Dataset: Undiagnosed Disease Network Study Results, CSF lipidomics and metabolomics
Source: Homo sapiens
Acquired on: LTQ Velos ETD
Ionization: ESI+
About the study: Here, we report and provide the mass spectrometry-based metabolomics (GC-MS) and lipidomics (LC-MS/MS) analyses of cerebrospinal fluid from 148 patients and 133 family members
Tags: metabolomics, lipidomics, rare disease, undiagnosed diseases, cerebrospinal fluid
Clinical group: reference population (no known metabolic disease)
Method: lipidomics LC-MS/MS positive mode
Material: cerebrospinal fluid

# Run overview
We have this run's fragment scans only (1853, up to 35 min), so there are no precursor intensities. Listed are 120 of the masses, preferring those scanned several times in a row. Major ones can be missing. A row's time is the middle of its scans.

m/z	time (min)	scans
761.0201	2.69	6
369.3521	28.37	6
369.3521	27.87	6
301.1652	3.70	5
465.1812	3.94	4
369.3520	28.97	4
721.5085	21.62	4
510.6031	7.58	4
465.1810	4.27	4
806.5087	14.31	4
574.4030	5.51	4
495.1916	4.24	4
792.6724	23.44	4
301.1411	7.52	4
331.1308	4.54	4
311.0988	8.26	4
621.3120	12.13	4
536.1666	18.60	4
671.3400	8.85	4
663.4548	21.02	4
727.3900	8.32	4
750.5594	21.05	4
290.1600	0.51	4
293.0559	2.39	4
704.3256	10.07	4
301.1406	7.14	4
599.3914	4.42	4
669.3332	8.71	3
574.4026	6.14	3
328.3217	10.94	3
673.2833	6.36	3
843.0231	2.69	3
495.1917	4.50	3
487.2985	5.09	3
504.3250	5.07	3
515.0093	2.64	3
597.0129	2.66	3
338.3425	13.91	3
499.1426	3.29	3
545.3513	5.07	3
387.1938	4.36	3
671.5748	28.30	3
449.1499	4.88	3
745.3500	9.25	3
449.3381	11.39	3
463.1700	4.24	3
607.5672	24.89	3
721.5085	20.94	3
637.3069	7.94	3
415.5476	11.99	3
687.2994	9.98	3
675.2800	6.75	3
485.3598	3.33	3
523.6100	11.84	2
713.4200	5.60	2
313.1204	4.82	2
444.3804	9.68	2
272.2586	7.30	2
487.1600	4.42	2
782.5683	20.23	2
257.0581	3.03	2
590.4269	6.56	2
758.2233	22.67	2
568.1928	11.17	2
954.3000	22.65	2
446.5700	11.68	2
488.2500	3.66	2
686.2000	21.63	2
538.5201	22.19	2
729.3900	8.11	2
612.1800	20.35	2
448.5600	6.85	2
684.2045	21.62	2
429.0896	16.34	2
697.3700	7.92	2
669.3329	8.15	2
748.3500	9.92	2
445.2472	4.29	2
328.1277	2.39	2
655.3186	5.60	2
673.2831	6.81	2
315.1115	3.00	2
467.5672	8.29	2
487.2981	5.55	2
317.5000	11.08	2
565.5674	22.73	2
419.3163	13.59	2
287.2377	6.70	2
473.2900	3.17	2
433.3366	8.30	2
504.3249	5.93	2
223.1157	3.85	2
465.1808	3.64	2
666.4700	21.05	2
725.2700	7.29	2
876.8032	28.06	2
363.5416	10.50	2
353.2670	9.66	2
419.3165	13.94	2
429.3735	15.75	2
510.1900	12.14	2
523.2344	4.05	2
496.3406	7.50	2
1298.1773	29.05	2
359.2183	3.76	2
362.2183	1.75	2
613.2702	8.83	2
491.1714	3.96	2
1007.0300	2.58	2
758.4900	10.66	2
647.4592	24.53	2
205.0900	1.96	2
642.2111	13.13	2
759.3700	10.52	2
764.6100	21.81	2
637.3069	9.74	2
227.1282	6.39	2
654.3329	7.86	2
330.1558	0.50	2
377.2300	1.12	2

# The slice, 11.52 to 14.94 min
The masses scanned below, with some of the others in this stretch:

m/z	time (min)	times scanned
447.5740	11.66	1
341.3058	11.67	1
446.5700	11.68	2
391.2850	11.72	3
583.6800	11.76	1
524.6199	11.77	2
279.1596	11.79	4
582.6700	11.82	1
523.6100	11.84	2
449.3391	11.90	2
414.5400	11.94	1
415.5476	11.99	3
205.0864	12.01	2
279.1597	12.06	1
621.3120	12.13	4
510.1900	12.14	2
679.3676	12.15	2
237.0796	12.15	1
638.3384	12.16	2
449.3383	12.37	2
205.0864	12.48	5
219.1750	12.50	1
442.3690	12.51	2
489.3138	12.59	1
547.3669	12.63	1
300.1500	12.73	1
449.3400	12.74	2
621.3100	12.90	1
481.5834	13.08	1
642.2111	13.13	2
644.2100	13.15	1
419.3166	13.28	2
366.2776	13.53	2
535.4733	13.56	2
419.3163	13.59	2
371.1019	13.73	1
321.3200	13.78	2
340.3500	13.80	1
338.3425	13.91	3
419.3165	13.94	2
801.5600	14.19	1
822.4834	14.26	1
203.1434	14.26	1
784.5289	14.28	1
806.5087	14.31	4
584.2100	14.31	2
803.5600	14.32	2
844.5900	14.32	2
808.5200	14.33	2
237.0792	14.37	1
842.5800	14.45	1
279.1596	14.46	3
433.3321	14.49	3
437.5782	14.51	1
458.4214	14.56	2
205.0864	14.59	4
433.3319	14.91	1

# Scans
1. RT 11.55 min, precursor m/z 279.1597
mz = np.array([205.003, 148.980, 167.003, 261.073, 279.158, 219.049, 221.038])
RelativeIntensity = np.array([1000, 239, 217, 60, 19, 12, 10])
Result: Composition C16H23O4+; not identified further. A better scan would help confirm this. Some main peaks are unassigned, so the spectrum may be mixed.

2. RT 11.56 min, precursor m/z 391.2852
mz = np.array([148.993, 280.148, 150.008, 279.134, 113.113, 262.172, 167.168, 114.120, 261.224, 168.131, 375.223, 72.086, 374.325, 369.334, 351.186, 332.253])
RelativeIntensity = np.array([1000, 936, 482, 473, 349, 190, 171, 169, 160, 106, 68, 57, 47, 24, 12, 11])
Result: Ion formula probably C24H39O4+. A better scan would help confirm this. Some main peaks are unassigned, so the spectrum may be mixed.

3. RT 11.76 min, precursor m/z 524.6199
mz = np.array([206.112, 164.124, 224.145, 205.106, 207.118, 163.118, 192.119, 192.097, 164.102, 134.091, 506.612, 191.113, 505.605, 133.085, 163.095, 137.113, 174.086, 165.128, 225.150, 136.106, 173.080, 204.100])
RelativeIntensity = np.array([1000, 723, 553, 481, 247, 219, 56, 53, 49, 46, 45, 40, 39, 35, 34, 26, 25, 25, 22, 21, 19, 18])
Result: Reads as inorganic or metal-containing ion. A better scan would help confirm this.

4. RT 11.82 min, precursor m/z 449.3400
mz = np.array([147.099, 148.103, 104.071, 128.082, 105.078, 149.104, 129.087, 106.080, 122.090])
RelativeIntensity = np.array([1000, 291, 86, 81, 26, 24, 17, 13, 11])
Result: Ion formula probably C26H45N2O4+. A better scan would help confirm this. Some main peaks are unassigned, so the spectrum may be mixed.

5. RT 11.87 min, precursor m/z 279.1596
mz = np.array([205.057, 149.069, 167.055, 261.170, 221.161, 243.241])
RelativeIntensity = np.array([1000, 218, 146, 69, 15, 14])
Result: Composition C16H23O4+; not identified further. A better scan would help confirm this. Some main peaks are unassigned, so the spectrum may be mixed.

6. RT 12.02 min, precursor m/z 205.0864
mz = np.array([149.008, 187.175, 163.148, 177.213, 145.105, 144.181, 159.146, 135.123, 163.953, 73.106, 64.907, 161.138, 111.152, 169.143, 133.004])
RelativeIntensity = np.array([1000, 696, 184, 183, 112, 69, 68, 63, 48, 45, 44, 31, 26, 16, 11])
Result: Composition C12H13O3+; not identified further. A better scan would help confirm this. Some main peaks are unassigned, so the spectrum may be mixed.

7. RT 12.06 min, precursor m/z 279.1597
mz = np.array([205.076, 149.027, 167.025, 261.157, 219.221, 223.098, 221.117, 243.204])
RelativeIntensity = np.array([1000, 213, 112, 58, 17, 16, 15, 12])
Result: Composition C16H23O4+; not identified further. A better scan would help confirm this. Some main peaks are unassigned, so the spectrum may be mixed.

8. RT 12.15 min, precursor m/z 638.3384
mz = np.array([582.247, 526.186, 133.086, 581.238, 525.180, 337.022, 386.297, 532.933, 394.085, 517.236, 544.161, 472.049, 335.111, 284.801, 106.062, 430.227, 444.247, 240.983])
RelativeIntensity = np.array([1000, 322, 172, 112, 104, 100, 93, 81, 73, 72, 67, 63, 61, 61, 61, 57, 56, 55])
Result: Ion formula probably C33H54NO7P2+. This ion alone may not settle the call. Some main peaks are unassigned, so the spectrum may be mixed.

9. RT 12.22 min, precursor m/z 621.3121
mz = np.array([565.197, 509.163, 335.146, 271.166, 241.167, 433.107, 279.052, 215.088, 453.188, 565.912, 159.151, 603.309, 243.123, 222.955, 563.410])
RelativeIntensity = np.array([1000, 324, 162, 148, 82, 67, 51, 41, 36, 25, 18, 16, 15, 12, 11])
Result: Composition C33H51O7P2+; not identified further. A better scan would help confirm this. Some main peaks are unassigned, so the spectrum may be mixed.

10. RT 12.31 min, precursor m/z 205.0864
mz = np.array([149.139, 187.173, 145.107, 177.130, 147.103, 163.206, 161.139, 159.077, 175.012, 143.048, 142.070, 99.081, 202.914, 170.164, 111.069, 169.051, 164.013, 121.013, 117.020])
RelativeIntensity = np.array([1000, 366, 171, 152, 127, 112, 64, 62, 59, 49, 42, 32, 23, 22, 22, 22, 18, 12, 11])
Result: Ion formula probably C12H13O3+. A better scan would help confirm this. Some main peaks are unassigned, so the spectrum may be mixed.

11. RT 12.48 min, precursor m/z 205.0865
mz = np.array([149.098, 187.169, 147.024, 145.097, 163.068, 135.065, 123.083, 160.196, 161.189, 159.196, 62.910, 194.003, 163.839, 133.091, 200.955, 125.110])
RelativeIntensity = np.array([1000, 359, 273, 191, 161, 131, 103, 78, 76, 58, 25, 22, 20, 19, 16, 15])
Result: Ion formula probably C12H13O3+. A better scan would help confirm this. Some main peaks are unassigned, so the spectrum may be mixed.

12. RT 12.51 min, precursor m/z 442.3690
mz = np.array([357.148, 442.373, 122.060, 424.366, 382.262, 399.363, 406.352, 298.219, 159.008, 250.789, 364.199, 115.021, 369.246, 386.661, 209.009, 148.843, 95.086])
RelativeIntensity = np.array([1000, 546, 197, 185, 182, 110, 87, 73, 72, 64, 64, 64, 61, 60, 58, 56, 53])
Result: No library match. Formula: undetermined. Mass differences fit HNCO to 399.363. Small ions: 95.086 C7H11+.

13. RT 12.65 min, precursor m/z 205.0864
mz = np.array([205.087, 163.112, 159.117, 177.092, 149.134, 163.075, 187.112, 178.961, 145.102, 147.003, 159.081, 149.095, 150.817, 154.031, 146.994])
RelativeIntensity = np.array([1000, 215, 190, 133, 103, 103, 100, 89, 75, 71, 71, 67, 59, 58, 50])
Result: Ion formula probably C12H13O3+. A better scan would help confirm this.

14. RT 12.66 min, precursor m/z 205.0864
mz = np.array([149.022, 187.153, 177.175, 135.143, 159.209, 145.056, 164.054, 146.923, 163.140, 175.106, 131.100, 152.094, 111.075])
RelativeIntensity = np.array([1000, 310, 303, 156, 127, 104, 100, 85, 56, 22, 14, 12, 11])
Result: Ion formula probably C12H13O3+. A better scan would help confirm this. Some main peaks are unassigned, so the spectrum may be mixed.

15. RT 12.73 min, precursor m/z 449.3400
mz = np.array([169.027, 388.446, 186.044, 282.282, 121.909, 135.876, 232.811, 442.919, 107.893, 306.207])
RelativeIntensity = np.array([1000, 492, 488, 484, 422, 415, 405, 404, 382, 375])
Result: Ion formula probably C26H45N2O4+. A better scan would help confirm this.

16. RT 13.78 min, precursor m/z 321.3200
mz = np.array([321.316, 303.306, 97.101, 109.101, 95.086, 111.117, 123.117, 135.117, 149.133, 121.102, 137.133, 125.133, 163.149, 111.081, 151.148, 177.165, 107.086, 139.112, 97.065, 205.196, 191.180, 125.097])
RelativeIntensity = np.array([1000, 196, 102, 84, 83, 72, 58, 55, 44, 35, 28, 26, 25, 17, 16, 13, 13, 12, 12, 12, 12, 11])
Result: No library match. Formula: undetermined. Small ions: 121.102 C9H13+, 111.117 C8H15+, 109.101 C8H13+, 107.086 C8H11+, 97.101 C7H13+.

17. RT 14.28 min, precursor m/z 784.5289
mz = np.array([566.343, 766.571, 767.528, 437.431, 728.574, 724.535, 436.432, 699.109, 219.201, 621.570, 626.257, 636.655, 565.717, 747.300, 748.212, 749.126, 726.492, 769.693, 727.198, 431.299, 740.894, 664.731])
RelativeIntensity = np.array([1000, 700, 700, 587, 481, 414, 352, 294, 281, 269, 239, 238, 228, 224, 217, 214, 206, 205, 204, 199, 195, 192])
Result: Ion formula probably C48H70N3O6+. This ion alone may not settle the call.

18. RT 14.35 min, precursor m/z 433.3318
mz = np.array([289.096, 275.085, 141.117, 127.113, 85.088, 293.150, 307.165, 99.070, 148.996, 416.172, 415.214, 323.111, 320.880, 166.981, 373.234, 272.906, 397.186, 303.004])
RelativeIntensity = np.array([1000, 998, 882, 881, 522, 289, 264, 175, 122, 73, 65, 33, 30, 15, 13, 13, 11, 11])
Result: Ion formula probably C27H45O4+. A better scan would help confirm this. Some main peaks are unassigned, so the spectrum may be mixed.

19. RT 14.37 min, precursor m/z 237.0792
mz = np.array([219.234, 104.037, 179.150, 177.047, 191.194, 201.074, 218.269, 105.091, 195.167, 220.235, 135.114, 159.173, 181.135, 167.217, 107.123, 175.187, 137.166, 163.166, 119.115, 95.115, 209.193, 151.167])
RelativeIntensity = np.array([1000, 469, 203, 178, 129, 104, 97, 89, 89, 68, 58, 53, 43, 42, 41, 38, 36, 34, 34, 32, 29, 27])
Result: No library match. Formula: undetermined. Small ions: 105.091 C5H13O2+.

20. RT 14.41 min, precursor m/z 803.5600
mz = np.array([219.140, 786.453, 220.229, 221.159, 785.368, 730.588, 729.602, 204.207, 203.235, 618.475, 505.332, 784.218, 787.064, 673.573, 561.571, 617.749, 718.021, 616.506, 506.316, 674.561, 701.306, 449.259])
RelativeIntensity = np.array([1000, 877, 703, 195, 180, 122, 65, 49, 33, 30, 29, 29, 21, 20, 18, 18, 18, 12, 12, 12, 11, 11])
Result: Ion formula probably C48H73N4O6+. The selected precursor is its M+2 isotope peak.

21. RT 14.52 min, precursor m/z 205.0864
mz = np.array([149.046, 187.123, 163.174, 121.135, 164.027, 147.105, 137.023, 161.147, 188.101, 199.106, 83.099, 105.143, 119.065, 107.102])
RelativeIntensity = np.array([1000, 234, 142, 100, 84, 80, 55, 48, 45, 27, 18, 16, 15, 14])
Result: Ion formula probably C12H13O3+. A better scan would help confirm this. Some main peaks are unassigned, so the spectrum may be mixed.

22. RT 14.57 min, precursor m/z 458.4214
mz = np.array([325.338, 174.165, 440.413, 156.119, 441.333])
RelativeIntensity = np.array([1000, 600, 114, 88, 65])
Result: Ion formula probably C27H56NO4+. A better scan would help confirm this.

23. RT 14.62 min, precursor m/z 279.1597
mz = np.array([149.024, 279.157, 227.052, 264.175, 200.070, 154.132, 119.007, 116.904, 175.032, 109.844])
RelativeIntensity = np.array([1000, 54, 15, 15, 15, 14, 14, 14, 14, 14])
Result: Ion C16H23O4+, likely [M+H]+ of C16H22O4; structure open.
Peak assignments: 149.024 C8H5O3+ | 279.157 precursor
Ranked candidates for C16H22O4 [M+H]+: Diisobutyl phthalate, CC(C)COC(=O)c1ccccc1C(=O)OCC(C)C (21%) | Octyl hydrogen phthalate, CCCCCCCCOC(=O)c1ccccc1C(=O)O (6%) | Dibutyl phthalate, CCCCOC(=O)c1ccccc1C(=O)OCCCC (6%) | other (67%)

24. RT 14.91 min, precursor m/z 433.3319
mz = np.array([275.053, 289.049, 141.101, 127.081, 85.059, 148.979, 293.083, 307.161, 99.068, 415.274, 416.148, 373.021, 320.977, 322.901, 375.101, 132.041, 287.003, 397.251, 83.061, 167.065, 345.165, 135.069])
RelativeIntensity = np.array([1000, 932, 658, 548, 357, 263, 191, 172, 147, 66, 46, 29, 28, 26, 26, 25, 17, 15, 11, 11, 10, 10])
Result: Ion formula probably C27H45O4+. A better scan would help confirm this. Some main peaks are unassigned, so the spectrum may be mixed.

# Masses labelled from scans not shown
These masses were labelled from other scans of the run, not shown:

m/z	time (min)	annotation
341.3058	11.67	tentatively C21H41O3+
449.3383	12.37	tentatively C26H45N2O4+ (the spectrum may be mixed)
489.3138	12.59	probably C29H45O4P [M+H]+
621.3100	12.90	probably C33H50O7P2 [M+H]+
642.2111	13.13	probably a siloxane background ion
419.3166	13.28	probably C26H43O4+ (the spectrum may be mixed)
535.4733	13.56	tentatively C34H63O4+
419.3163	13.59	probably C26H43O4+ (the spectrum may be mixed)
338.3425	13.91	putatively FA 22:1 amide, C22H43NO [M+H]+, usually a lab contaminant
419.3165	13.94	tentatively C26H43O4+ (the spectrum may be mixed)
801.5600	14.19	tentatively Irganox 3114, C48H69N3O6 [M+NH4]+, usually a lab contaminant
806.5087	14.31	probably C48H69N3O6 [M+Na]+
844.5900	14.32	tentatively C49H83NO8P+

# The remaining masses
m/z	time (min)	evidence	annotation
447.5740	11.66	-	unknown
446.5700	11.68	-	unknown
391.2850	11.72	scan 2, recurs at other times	tentatively C24H39O4+ (the spectrum may be mixed) (perhaps background, or a peak's tail)
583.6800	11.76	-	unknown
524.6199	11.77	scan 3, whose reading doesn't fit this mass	unknown
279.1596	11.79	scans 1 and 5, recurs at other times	probably C16H23O4+ (the spectrum may be mixed) (perhaps background, or a peak's tail)
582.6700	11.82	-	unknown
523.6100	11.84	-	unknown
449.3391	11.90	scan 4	tentatively C26H45N2O4+ (the spectrum may be mixed)
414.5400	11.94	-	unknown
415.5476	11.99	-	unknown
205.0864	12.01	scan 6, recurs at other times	probably C12H13O3+ (the spectrum may be mixed) (perhaps background, or a peak's tail)
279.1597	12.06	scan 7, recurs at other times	probably C16H23O4+ (the spectrum may be mixed) (perhaps background, or a peak's tail)
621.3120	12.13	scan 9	probably C33H51O7P2+ (the spectrum may be mixed)
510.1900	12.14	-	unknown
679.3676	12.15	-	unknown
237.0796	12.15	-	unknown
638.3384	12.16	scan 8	tentatively C33H54NO7P2+ (the spectrum may be mixed)
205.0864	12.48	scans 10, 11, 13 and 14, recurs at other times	tentatively C12H13O3+ (the spectrum may be mixed) (perhaps background, or a peak's tail)
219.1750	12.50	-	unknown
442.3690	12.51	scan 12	unknown
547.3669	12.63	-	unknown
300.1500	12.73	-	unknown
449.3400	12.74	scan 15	tentatively C26H45N2O4+
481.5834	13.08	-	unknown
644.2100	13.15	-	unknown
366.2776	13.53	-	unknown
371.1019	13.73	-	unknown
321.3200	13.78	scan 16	unknown
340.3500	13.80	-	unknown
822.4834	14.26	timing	probably [M+K]+ of the molecule that gives 801.5600 (tentatively Irganox 3114), usually a lab contaminant
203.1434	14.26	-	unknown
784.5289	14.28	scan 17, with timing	probably [M+H]+ of the molecule that gives 806.5087 (C48H69N3O6)
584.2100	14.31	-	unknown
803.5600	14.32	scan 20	perhaps an isotope peak of C48H73N4O6+
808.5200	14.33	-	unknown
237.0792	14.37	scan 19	unknown
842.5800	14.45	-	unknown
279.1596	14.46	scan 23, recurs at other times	probably C16H22O4 [M+H]+ (perhaps background, or a peak's tail)
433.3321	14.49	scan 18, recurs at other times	tentatively C27H45O4+ (the spectrum may be mixed) (perhaps background, or a peak's tail)
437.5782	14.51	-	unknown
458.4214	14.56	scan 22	tentatively C27H56NO4+
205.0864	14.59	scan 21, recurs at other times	tentatively C12H13O3+ (the spectrum may be mixed) (perhaps background, or a peak's tail)
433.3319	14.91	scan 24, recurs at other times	tentatively C27H45O4+ (the spectrum may be mixed) (perhaps background, or a peak's tail)

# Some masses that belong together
- At 14.19 min, 2 masses probably come from one molecule, tentatively Irganox 3114 (C48H69N3O6), usually a lab contaminant: 801.5600 [M+NH4]+ and 822.4834 [M+K]+.
- At 14.31 min, 2 masses probably come from one molecule, C48H69N3O6: 806.5087 [M+Na]+ and 784.5289 [M+H]+.